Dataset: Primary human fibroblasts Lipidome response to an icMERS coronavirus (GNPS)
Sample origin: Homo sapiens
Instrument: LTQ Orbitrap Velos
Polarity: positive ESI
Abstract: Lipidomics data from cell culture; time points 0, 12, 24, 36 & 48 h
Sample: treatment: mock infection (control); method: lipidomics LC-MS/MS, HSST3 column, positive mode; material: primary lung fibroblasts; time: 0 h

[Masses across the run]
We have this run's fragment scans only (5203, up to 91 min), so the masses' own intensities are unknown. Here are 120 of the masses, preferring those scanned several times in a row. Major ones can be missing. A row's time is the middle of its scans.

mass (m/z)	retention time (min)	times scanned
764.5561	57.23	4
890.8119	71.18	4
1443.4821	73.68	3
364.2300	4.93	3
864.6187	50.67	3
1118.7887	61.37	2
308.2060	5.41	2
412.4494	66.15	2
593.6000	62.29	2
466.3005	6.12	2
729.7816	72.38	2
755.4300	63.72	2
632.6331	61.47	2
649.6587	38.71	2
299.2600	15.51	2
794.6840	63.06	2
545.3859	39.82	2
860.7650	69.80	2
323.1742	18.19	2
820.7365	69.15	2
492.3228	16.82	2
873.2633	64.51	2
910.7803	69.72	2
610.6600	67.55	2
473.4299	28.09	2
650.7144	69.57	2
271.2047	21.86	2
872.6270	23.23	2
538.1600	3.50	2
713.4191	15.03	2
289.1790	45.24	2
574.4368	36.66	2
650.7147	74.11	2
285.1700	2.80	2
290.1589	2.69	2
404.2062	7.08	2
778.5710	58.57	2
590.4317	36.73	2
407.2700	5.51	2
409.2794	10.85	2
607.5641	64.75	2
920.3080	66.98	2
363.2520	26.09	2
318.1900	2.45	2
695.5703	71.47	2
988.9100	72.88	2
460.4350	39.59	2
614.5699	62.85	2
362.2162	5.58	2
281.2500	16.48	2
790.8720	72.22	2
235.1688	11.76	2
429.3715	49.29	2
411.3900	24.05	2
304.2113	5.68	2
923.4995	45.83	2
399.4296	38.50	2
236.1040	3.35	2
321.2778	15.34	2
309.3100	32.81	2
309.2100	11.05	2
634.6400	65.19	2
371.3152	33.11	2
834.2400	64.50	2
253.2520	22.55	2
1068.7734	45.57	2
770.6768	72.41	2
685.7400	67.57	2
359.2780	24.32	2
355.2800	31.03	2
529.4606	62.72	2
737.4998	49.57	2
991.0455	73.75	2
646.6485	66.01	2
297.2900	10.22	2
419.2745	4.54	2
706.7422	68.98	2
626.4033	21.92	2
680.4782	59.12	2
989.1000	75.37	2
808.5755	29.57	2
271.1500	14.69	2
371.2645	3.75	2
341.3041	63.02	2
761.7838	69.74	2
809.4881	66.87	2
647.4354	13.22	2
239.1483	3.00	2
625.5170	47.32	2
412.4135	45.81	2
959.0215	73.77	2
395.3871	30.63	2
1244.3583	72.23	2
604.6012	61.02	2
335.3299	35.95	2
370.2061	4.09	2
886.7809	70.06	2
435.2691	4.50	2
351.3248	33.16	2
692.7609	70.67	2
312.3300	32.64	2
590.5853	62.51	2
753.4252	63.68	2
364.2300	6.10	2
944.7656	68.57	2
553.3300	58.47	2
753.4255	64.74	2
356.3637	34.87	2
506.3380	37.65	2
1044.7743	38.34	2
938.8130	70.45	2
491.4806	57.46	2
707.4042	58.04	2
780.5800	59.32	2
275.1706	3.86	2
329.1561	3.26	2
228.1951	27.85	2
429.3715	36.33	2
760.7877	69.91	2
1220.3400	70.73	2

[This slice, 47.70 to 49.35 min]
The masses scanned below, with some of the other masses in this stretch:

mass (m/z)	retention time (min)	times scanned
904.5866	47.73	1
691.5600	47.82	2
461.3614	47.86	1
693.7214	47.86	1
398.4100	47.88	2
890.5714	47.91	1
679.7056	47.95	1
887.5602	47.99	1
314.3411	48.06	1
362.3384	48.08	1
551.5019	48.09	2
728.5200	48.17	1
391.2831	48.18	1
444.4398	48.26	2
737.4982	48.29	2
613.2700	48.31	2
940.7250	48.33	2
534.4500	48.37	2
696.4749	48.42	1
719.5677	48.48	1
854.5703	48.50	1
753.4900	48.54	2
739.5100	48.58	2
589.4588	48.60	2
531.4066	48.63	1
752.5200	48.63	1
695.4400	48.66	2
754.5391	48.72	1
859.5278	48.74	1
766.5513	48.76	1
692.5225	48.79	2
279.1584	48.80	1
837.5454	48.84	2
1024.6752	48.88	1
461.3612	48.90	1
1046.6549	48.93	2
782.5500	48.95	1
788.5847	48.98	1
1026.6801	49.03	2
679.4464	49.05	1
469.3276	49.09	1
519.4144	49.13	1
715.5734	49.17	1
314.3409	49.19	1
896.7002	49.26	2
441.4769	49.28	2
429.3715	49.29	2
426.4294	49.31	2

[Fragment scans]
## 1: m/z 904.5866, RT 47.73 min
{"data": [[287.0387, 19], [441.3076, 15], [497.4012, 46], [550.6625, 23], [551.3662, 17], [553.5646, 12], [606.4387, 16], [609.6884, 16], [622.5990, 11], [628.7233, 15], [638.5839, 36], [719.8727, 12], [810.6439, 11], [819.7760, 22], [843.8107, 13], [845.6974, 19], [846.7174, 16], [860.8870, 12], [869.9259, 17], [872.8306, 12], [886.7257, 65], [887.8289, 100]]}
Tentative composition C47H87NO13P+. Much of the strong signal is not assigned to this ion.

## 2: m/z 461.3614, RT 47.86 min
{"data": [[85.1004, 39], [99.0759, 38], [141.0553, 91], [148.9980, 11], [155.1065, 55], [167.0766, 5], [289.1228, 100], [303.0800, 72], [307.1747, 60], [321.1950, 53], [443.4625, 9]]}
Fragments with one fitting formula: 155.1065 C9H15O2+, 85.1004 C6H13+. Formula: undetermined. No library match.

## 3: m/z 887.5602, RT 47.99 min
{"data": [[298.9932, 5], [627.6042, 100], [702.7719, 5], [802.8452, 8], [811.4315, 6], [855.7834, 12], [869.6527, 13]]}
Likely formula C47H83O13P ([M+H]+, ion C47H84O13P+). Likely class: Glycerophospholipids. A better scan would help confirm this.
Assigned peaks: m/z 627.6042 C43H79O2+; m/z 298.9932 C11H8O8P+

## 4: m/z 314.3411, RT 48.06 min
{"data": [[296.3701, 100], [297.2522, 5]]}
Tentative composition C20H44NO+.

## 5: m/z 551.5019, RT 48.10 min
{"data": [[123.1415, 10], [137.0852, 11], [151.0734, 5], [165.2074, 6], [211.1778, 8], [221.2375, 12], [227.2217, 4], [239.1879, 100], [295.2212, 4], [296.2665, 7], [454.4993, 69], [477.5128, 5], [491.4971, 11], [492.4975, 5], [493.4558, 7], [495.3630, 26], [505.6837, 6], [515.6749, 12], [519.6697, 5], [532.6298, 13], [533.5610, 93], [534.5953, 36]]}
Composition C35H67O4+; not identified further. A better scan would help confirm this.

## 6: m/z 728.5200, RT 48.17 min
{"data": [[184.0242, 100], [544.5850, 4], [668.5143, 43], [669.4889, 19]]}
A weak lead: PC 32:3, C40H74NO8P, [M+H]+. A better scan would help confirm this.
Assigned peaks: m/z 668.5143 C39H73O6P+•; m/z 184.0242 C7H6NO5+

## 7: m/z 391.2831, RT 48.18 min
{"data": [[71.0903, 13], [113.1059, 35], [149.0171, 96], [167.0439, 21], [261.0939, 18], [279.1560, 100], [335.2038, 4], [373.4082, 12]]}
Tentative composition C24H39O4+. A better scan would help confirm this. Much of the strong signal is not assigned to this ion.

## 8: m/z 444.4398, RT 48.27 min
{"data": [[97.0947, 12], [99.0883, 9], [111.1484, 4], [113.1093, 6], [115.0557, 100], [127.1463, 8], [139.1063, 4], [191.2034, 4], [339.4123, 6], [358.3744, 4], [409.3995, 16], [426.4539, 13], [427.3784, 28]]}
Tentative composition C27H58NO3+. Much of the strong signal is not assigned to this ion.

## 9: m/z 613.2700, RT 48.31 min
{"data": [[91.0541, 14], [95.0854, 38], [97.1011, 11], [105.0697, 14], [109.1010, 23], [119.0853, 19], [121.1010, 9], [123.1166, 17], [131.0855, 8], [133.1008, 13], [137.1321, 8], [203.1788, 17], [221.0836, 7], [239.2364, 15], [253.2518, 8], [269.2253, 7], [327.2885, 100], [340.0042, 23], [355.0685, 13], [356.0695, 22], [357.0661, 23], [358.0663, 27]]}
Fragments with one fitting formula: 137.1321 C10H17+, 133.1008 C10H13+, 131.0855 C10H11+, 123.1166 C9H15+, 121.1010 C9H13+, 119.0853 C9H11+, 109.1010 C8H13+, 105.0697 C8H9+, 97.1011 C7H13+, 95.0854 C7H11+, 91.0541 C7H7+. Formula: undetermined. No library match.

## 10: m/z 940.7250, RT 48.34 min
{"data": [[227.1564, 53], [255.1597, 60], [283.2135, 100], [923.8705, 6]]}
Composition C50H102NO14+; not identified further. Likely class: Glycerolipids. A better scan would help confirm this.
Assigned peaks: m/z 255.1597 C14H23O4+

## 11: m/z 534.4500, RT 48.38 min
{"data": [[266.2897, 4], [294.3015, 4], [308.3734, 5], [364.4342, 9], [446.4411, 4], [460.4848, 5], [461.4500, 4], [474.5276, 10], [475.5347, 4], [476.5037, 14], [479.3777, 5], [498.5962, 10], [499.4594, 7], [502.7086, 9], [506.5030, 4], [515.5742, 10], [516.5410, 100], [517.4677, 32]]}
Tentative composition C33H60NO4+. A better scan would help confirm this.

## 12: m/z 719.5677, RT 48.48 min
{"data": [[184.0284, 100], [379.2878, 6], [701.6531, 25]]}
Ranked ion formulas (unconfirmed): C39H80N2O7P+, score 0.09. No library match.

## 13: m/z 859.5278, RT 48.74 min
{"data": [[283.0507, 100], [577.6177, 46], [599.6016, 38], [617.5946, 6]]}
Tentative composition C43H81NaO13P+. A better scan would help confirm this.

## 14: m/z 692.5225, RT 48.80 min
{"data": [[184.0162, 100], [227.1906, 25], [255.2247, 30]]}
Likely formula C37H74NO8P ([M+H]+, ion C37H75NO8P+). Likely class: Glycerophospholipids. A better scan would help confirm this.
Assigned peaks: m/z 184.0162 C7H7NO3P+

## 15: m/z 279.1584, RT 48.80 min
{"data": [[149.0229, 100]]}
Tentatively Dibutyl phthalate, CCCCOC(=O)c1ccccc1C(=O)OCCCC or a related isomer (C16H22O4, [M+H]+). Likely class: Benzene and substituted derivatives.
Assigned peaks: m/z 149.0229 C8H5O3+

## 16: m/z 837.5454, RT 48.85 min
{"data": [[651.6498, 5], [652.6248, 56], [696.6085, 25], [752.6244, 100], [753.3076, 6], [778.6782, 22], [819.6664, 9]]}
Tentative composition C43H82O13P+. This ion alone may not settle the call. Much of the strong signal is not assigned to this ion.

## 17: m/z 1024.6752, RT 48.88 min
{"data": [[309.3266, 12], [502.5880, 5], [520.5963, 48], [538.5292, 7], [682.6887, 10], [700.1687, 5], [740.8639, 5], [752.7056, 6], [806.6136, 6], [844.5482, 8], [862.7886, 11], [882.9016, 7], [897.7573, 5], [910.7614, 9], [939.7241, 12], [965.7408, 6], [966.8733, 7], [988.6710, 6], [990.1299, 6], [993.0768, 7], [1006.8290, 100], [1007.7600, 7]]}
Tentative composition C52H98NO18+. This ion alone may not settle the call. Much of the strong signal is not assigned to this ion.

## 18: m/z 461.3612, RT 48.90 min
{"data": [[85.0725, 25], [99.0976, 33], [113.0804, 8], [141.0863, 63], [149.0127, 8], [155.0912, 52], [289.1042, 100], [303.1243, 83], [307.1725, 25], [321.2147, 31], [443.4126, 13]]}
Composition C29H49O4+; not identified further. A better scan would help confirm this. Much of the strong signal is not assigned to this ion.

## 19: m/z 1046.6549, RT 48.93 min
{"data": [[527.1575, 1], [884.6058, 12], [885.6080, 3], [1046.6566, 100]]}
Likely formula C52H97NO18 ([M+Na]+, ion C52H97NNaO18+).
Ranked candidates for C52H97NO18 [M+Na]+: CCCCCCCCCCCCCC=CC(O)C(COC1OC(CO)C(OC2OC(CO)C(OC3OC(CO)C(O)C(O)C3O)C(O)C2O)C(O)C1O)NC(=O)CCCCCCCCCCCCCCC (11%); iGb3Cer d18:1/16:0, CCCCCCCCCCCCCC=CC(O)C(COC1OC(CO)C(OC2OC(CO)C(O)C(OC3OC(CO)C(O)C(O)C3O)C2O)C(O)C1O)NC(=O)CCCCCCCCCCCCCCC (7%); other (82%)
Assigned peaks: m/z 1046.6566 precursor; m/z 884.6058 C46H87NNaO13+

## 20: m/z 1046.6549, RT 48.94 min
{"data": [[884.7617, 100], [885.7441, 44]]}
Tentative composition C52H97NNaO18+. A better scan would help confirm this.

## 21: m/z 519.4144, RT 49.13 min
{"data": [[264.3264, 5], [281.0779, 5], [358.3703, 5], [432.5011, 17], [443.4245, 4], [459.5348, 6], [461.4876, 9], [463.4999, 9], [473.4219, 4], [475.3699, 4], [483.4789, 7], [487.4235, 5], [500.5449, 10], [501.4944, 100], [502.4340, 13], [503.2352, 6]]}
Tentative composition C31H55N2O4+. A better scan would help confirm this. Much of the strong signal is not assigned to this ion.

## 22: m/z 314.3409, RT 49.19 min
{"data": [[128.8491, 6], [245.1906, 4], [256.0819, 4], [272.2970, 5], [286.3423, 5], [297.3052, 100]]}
Tentative composition C20H44NO+. A better scan would help confirm this.

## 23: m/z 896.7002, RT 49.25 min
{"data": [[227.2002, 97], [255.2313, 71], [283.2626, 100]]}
Tentatively CCCCCCCCCCCCCCCC(=O)OCCOCCOCCOCCOCCOCCOCCOCCOCCOCCOC(=O)CCCCCCCCCCC or a related isomer (C48H94O13, [M+NH4]+). Likely class: Glycerolipids.
Ranked candidates for C48H94O13 [M+NH4]+: CCCCCCCCCCCCCCCC(=O)OCCOCCOCCOCCOCCOCCOCCOCCOCCOCCOC(=O)CCCCCCCCCCC (47%); other (53%)
Assigned peaks: m/z 283.2626 C18H35O2+; m/z 255.2313 C16H31O2+; m/z 227.2002 C14H27O2+

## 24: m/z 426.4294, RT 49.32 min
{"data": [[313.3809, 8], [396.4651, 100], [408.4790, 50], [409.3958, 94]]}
Tentative composition C27H56NO2+. Much of the strong signal is not assigned to this ion.

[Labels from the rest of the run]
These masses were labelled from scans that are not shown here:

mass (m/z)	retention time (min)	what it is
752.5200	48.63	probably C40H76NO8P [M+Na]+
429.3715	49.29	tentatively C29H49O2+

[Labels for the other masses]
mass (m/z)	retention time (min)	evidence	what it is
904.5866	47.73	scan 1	tentatively C47H87NO13P+ (the spectrum may be mixed)
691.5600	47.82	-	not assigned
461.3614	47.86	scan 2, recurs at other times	not assigned (perhaps background, or a peak's tail)
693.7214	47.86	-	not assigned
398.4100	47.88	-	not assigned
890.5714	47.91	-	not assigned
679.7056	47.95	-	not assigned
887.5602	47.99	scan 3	probably C47H83O13P [M+H]+
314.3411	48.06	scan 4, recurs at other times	tentatively C20H44NO+ (perhaps background, or a peak's tail)
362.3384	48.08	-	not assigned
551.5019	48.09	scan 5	probably C35H67O4+
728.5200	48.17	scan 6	tentatively PC 32:3, C40H74NO8P [M+H]+
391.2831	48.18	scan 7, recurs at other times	tentatively C24H39O4+ (the spectrum may be mixed) (perhaps background, or a peak's tail)
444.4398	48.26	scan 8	tentatively C27H58NO3+ (the spectrum may be mixed)
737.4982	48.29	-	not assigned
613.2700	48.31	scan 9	not assigned
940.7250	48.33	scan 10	probably C50H102NO14+
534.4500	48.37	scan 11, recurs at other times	tentatively C33H60NO4+ (perhaps background, or a peak's tail)
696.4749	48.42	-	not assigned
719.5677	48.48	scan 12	not assigned
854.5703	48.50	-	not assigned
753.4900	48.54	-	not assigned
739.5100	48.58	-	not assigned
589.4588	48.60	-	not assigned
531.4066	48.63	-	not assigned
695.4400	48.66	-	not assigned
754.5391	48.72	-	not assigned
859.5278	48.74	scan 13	tentatively C43H81NaO13P+
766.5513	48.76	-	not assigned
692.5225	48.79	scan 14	probably C37H74NO8P [M+H]+
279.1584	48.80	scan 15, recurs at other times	tentatively Dibutyl phthalate or an isomer, C16H22O4 [M+H]+, usually a lab contaminant (perhaps background, or a peak's tail)
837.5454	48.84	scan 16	tentatively C43H82O13P+ (the spectrum may be mixed)
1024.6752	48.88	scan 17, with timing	probably [M+H]+ of the molecule that gives 1046.6549 (C52H97NO18)
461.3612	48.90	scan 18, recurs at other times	probably C29H49O4+ (the spectrum may be mixed) (perhaps background, or a peak's tail)
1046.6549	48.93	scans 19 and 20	probably C52H97NO18 [M+Na]+
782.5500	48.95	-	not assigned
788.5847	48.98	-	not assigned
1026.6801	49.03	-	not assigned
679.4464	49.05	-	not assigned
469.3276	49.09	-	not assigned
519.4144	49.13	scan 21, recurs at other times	tentatively C31H55N2O4+ (the spectrum may be mixed) (perhaps background, or a peak's tail)
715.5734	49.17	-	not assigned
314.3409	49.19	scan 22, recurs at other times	tentatively C20H44NO+ (perhaps background, or a peak's tail)
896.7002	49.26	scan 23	tentatively CCCCCCCCCCCCCCCC(=O)OCCOCCOCCOCCOCCOCCOCCOCCOCCOCCOC(=O)CCCCCCCCCCC or an isomer, C48H94O13 [M+NH4]+, usually a lab contaminant
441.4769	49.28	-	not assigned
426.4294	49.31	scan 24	tentatively C27H56NO2+ (the spectrum may be mixed)

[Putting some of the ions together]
- At 48.93 min, 2 masses probably come from one molecule, C52H97NO18: 1046.6549 [M+Na]+ and 1024.6752 [M+H]+.